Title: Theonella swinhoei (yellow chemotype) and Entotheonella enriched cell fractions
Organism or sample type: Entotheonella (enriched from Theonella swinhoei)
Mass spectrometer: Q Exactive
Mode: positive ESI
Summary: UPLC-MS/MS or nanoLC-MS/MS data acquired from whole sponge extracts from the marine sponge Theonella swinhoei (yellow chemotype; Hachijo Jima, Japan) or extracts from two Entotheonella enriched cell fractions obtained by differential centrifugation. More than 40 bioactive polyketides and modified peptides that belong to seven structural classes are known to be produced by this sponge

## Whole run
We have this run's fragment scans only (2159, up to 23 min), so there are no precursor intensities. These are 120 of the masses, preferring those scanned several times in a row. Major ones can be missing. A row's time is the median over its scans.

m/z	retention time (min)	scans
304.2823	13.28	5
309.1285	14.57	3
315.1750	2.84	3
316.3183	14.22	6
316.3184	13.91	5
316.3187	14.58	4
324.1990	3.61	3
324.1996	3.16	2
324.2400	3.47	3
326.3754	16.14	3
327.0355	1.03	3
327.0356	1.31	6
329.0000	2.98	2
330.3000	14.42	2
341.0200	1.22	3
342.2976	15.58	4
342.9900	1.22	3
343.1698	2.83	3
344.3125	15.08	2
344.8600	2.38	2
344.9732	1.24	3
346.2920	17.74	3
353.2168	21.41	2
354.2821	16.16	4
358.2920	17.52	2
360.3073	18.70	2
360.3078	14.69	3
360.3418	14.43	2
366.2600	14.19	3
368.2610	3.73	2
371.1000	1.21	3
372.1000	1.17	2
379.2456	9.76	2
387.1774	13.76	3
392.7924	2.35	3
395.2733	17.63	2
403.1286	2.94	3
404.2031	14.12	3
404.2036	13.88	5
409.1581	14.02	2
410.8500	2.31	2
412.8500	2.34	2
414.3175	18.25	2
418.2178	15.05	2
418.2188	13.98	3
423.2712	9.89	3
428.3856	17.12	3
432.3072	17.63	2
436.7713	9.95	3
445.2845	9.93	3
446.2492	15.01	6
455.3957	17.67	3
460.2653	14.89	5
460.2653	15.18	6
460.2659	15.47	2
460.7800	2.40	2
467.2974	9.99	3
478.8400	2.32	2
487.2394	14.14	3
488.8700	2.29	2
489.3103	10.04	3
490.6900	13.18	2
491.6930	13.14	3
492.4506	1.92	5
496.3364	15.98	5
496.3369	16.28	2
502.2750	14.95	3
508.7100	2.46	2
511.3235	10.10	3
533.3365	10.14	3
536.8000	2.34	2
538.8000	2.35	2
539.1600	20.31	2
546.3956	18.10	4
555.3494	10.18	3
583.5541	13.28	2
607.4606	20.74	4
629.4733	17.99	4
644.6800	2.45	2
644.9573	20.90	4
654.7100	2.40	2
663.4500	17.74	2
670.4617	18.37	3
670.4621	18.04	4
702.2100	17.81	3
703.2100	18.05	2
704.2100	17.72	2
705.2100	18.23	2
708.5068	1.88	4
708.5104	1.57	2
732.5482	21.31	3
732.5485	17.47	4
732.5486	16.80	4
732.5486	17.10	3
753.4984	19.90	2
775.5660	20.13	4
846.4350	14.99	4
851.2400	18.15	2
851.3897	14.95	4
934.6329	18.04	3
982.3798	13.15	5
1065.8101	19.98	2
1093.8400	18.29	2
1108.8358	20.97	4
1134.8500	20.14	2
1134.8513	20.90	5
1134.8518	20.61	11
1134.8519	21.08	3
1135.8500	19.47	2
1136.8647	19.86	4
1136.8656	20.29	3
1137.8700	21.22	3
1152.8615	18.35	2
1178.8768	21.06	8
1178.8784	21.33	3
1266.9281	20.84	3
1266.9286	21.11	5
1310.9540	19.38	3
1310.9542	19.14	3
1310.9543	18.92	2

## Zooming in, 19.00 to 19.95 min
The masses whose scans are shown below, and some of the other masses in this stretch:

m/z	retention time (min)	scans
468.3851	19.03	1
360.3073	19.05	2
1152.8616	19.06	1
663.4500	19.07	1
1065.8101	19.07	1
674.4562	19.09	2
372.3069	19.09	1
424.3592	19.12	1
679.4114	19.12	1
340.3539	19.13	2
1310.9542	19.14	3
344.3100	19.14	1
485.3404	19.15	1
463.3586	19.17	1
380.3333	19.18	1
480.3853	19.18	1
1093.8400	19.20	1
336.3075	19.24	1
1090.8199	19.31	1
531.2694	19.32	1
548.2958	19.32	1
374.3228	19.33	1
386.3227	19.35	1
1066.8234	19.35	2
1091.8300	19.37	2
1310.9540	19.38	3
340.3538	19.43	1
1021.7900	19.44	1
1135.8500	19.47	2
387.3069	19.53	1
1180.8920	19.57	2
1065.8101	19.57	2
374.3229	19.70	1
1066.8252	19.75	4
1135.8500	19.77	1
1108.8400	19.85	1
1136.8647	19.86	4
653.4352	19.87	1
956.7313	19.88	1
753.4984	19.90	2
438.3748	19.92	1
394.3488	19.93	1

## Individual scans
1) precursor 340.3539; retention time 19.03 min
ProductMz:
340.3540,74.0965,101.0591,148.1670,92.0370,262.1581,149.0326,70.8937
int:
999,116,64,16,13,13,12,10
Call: Ion formula probably C22H46NO+.

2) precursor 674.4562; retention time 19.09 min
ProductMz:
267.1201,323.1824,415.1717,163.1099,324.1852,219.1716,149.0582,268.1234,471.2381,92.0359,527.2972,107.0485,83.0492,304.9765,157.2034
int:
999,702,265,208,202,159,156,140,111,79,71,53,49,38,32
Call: Likely CC(C)(C)c1cc(CCC(=O)OCC(CO)(CO)COC(=O)CCc2cc(C(C)(C)C)c(O)c(C(C)(C)C)c2)cc(C(C)(C)C)c1O (C39H60O8, [M+NH4]+). Estimated probability 0.74.
Structure candidates for C39H60O8 [M+NH4]+, most likely first: CC(C)(C)c1cc(CCC(=O)OCC(CO)(CO)COC(=O)CCc2cc(C(C)(C)C)c(O)c(C(C)(C)C)c2)cc(C(C)(C)C)c1O, p=0.74; not listed, p=0.26
Annotated peaks: 83.0492: C5H7O+; 107.0485: C7H7O+ hydroxybenzyl; 149.0582: C9H9O2+; 163.1099: C11H15O+; 267.1201: C14H19O5+; 323.1824: C18H27O5+

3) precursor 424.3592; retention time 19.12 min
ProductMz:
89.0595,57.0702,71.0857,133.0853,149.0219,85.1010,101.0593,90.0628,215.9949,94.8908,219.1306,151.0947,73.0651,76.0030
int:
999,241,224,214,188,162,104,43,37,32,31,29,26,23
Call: Tentatively Laureth-5, CCCCCCCCCCCCOCCOCCOCCOCCOCCO or a related isomer (C22H46O6, [M+NH4]+). Estimated probability 0.66.
Annotated peaks: 57.0702: C4H9+; 71.0857: C5H11+; 85.1010: C6H13+; 101.0593: C5H9O2+

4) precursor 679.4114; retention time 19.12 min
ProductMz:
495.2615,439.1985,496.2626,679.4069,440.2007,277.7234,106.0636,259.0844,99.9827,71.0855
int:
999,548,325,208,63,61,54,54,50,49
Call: Comes out with scan 2, and together they fit one molecule, C39H60O8, as [M+NH4]+ there and [M+Na]+ here. The ion is then C39H60NaO8+.

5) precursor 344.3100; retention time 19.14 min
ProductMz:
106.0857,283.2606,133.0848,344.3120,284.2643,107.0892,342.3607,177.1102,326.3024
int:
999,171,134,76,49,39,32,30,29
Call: Small ions: 133.0848 C6H13O3+, 106.0857 C4H12NO2+.

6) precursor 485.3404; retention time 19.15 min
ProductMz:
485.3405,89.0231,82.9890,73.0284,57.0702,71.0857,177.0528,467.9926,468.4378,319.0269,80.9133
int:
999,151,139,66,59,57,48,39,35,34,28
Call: Ion C25H50NaO7+, likely [M+Na]+ of C25H50O7; structure open. This ion alone may not settle the call. Estimated probability 0.88.
Annotated peaks: 57.0702: C4H9+; 71.0857: C5H11+; 73.0284: C3H5O2+; 89.0231: C3H5O3+; 485.3405: C25H50NaO7+ precursor

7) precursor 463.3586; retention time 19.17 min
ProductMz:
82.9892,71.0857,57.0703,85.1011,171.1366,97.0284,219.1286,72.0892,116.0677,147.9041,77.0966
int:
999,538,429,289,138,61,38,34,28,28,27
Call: Comes out with scan 6, and the two masses fit one molecule, C25H50O7, as [M+Na]+ there and [M+H]+ here. So this ion is probably C25H51O7+.
Annotated peaks: 57.0703: C4H9+; 71.0857: C5H11+; 85.1011: C6H13+; 97.0284: C5H5O2+; 171.1366: C10H19O2+

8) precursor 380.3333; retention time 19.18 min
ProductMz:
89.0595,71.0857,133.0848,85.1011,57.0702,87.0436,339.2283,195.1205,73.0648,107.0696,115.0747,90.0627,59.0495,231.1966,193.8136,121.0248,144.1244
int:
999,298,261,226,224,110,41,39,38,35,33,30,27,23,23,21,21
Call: Likely 3,6,9,12-Tetraoxatetracosan-1-ol, CCCCCCCCCCCCOCCOCCOCCOCCO or a close isomer (C20H42O5, [M+NH4]+). Estimated probability 0.79.
Annotated peaks: 57.0702: C4H9+; 71.0857: C5H11+; 85.1011: C6H13+; 87.0436: C4H7O2+

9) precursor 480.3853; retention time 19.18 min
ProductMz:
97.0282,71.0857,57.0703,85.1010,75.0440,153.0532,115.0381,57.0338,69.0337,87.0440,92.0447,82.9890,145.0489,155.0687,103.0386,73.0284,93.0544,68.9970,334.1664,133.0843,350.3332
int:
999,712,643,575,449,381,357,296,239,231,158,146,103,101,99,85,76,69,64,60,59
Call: Appears at about the same time as scan 6, and together they fit one molecule, C25H50O7, as [M+Na]+ there and [M+NH4]+ here. So this ion is probably C25H54NO7+.
Structure candidates for C25H50O7 [M+NH4]+, most likely first: sacrotride A, CCCCCCC(C)CCCCCCCCCOCC(O)COC1C(O)C(O)C(O)C1O, p=0.19; not listed, p=0.81
Annotated peaks: 57.0338: C3H5O+; 57.0703: C4H9+; 68.9970: C3HO2+; 69.0337: C4H5O+; 71.0857: C5H11+; 73.0284: C3H5O2+; 75.0440: C3H7O2+; 85.1010: C6H13+; 87.0440: C4H7O2+; 93.0544: C3H9O3+; 97.0282: C5H5O2+; 103.0386: C4H7O3+; 115.0381: C5H7O3+; 145.0489: C6H9O4+; 153.0532: C8H9O3+; 155.0687: C8H11O3+

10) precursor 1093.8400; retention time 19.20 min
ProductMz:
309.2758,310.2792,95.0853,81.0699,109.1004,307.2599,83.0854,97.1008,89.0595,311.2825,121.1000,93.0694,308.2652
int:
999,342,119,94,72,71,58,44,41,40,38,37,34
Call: Small ions: 109.1004 C8H13+, 95.0853 C7H11+, 83.0854 C6H11+, 81.0699 C6H9+.

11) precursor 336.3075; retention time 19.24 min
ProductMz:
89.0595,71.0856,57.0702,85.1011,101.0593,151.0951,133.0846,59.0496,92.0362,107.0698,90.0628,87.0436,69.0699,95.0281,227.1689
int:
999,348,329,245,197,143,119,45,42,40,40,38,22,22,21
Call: Likely Triethylene Glycol Monododecyl Ether, CCCCCCCCCCCCOCCOCCOCCO or a close isomer (C18H38O4, [M+NH4]+). Estimated probability 0.75.
Annotated peaks: 57.0702: C4H9+; 59.0496: C3H7O+; 71.0856: C5H11+; 85.1011: C6H13+; 101.0593: C5H9O2+; 107.0698: C4H11O3+; 151.0951: C6H15O4+

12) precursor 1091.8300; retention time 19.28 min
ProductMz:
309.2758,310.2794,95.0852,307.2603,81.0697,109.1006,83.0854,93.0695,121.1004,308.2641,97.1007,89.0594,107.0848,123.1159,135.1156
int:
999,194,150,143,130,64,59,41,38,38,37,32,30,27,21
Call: Small ions: 109.1006 C8H13+, 95.0852 C7H11+, 83.0854 C6H11+, 81.0697 C6H9+.

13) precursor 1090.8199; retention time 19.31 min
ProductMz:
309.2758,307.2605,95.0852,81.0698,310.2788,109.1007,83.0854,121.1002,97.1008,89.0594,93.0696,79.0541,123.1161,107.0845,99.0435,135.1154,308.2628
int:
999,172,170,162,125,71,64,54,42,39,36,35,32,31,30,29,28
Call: Small ions: 121.1002 C9H13+, 109.1007 C8H13+, 95.0852 C7H11+, 83.0854 C6H11+, 81.0698 C6H9+.

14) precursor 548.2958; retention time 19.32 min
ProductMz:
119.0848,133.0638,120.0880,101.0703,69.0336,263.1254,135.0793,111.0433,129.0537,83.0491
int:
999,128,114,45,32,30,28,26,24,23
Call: Small ions: 119.0848 C9H11+. Candidate ion formulas, none certain: C25H46N3O8S+, score 0.09.

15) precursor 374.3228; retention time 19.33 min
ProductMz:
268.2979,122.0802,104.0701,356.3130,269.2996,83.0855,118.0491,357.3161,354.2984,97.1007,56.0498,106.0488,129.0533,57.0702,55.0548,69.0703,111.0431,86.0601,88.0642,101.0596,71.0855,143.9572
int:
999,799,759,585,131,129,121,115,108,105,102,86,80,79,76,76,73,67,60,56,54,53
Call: Ion C21H44NO4+, likely [M+H]+ of C21H43NO4; structure open. Estimated probability 0.91.
Structure candidates for C21H43NO4 [M+H]+, most likely first: CCCCCCCCCCCCCCCCC(=O)NC(CO)(CO)CO, p=0.10; not listed, p=0.90
Annotated peaks: 55.0548: C4H7+; 56.0498: C3H6N+; 57.0702: C4H9+; 69.0703: C5H9+; 71.0855: C5H11+; 83.0855: C6H11+; 86.0601: C4H8NO+; 97.1007: C7H13+; 101.0596: C5H9O2+; 104.0701: C4H10NO2+; 106.0488: C3H8NO3+; 111.0431: C6H7O2+; 118.0491: C4H8NO3+; 122.0802: C4H12NO3+; 129.0533: C6H9O3+; 268.2979: C18H38N+; 356.3130: C21H42NO3+ loss of H2O

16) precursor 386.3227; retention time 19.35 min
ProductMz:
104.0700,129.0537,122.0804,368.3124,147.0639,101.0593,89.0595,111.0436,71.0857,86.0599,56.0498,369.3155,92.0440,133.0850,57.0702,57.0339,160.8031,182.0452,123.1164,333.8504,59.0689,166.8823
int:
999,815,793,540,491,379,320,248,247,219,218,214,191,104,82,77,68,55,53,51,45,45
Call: Composition C22H44NO4+; not identified further. Estimated probability 0.94.
Annotated peaks: 56.0498: C3H6N+; 57.0339: C3H5O+; 57.0702: C4H9+; 71.0857: C5H11+; 86.0599: C4H8NO+; 101.0593: C5H9O2+; 104.0700: C4H10NO2+; 111.0436: C6H7O2+; 122.0804: C4H12NO3+; 123.1164: C9H15+; 129.0537: C6H9O3+; 147.0639: C6H11O4+; 368.3124: C22H42NO3+ loss of H2O

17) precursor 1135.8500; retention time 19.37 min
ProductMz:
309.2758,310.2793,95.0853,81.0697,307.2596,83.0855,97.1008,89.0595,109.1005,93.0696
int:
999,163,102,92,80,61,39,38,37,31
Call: Small ions: 95.0853 C7H11+, 83.0855 C6H11+, 81.0697 C6H9+.

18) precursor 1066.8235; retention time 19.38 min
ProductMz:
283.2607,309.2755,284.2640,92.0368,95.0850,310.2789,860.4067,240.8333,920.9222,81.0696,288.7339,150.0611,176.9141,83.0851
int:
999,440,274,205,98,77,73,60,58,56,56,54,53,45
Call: Small ions: 95.0850 C7H11+, 81.0696 C6H9+.

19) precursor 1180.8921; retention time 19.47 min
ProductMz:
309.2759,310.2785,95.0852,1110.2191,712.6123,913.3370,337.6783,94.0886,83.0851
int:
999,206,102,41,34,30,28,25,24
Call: Ion formula probably C64H126NO17+. Estimated probability 0.57.
Structure candidates for C64H122O17 [M+NH4]+, most likely first: CCCCCCCCC=CCCCCCCCC(=O)OCCOCCOCCOCCOCCOCCOCCOCCOCCOCCOCCOCCOCCOCCOC(=O)CCCCCCCC=CCCCCCCCC (in silico), p=0.17; not listed, p=0.83
Annotated peaks: 95.0852: C7H11+; 309.2759: C20H37O2+

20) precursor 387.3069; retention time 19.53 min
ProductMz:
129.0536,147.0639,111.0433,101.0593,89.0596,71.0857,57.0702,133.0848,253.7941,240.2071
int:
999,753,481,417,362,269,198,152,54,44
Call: Ion C22H43O5+, likely [M+H]+ of C22H42O5; structure open. Estimated probability 0.94.
Annotated peaks: 57.0702: C4H9+; 71.0857: C5H11+; 101.0593: C5H9O2+; 111.0433: C6H7O2+; 129.0536: C6H9O3+; 147.0639: C6H11O4+

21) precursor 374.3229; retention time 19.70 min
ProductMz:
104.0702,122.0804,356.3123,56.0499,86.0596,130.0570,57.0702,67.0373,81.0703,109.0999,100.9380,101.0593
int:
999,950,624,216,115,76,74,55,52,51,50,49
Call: Ion C21H44NO4+, likely [M+H]+ of C21H43NO4; structure open. Estimated probability 0.94.
Structure candidates for C21H43NO4 [M+H]+, most likely first: CCCCCCCCCCCCCCCCC(=O)NC(CO)(CO)CO, p=0.10; not listed, p=0.90
Annotated peaks: 56.0499: C3H6N+; 57.0702: C4H9+; 81.0703: C6H9+; 86.0596: C4H8NO+; 101.0593: C5H9O2+; 104.0702: C4H10NO2+; 109.0999: C8H13+; 122.0804: C4H12NO3+; 356.3123: C21H42NO3+ loss of H2O

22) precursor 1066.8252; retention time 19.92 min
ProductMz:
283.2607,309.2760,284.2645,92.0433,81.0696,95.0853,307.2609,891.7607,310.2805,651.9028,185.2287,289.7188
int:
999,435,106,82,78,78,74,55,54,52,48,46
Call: Ion C58H116NO15+, likely [M+NH4]+ of C58H112O15; structure open. Estimated probability 0.72.
Structure candidates for C58H112O15 [M+NH4]+, most likely first: CCCCCCCCC=CCCCCCCCC(=O)OCCOCCOCCOCCOCCOCCOCCOCCOCCOCCOCCOCCOC(=O)CCCCCCCCCCCCCCC (in silico), p=0.18; not listed, p=0.82
Annotated peaks: 81.0696: C6H9+; 95.0853: C7H11+; 283.2607: C18H35O2+; 307.2609: C20H35O2+; 309.2760: C20H37O2+; 891.7607: C55H103O8+

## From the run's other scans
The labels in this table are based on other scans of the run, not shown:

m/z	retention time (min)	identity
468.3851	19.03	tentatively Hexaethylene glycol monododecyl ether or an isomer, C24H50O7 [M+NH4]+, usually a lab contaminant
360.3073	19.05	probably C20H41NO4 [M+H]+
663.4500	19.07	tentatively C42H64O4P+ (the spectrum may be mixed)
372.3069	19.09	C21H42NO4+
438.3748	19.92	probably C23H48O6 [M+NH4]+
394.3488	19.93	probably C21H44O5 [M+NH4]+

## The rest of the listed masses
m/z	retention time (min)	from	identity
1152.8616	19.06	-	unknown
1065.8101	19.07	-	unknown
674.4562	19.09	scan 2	likely CC(C)(C)c1cc(CCC(=O)OCC(CO)(CO)COC(=O)CCc2cc(C(C)(C)C)c(O)c(C(C)(C)C)c2)cc(C(C)(C)C)c1O, C39H60O8 [M+NH4]+, usually a lab contaminant
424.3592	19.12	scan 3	tentatively Laureth-5 or an isomer, C22H46O6 [M+NH4]+, usually a lab contaminant
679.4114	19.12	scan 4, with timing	probably [M+Na]+ of the molecule that gives 674.4562 (C39H60O8), usually a lab contaminant
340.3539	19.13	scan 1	tentatively C22H46NO+
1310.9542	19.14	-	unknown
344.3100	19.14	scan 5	unknown
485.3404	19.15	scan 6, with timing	probably [M+Na]+ of the molecule that gives 480.3853 (C25H50O7)
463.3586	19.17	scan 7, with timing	probably [M+H]+ of the molecule that gives 480.3853 (C25H50O7)
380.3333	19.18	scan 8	likely 3,6,9,12-Tetraoxatetracosan-1-ol or an isomer, C20H42O5 [M+NH4]+, usually a lab contaminant
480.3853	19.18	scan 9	probably C25H50O7 [M+NH4]+
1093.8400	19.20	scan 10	unknown
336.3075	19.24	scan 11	likely Triethylene Glycol Monododecyl Ether or an isomer, C18H38O4 [M+NH4]+, usually a lab contaminant
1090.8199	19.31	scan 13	unknown
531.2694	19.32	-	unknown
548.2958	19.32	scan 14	unknown
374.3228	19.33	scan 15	probably C21H43NO4 [M+H]+
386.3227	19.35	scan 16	C22H44NO4+
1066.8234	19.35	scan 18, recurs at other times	unknown (perhaps background, or a peak's tail)
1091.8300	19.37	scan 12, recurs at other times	unknown (perhaps background, or a peak's tail)
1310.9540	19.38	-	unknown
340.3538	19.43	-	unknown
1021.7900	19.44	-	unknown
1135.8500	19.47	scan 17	unknown
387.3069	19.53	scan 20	probably C22H42O5 [M+H]+
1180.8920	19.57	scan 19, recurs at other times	tentatively C64H126NO17+ (perhaps background, or a peak's tail)
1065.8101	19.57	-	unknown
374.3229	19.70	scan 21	probably C21H43NO4 [M+H]+
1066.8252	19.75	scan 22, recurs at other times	probably C58H112O15 [M+NH4]+ (perhaps background, or a peak's tail)
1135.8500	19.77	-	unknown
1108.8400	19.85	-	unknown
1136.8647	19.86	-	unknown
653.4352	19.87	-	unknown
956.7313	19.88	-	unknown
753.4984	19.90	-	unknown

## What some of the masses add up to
- At 19.09 min, 2 masses probably come from one molecule, likely CC(C)(C)c1cc(CCC(=O)OCC(CO)(CO)COC(=O)CCc2cc(C(C)(C)C)c(O)c(C(C)(C)C)c2)cc(C(C)(C)C)c1O (C39H60O8), usually a lab contaminant: 674.4562 [M+NH4]+ and 679.4114 [M+Na]+.
- At 19.18 min, 3 masses probably come from one molecule, C25H50O7: 480.3853 [M+NH4]+, 463.3586 [M+H]+ and 485.3404 [M+Na]+.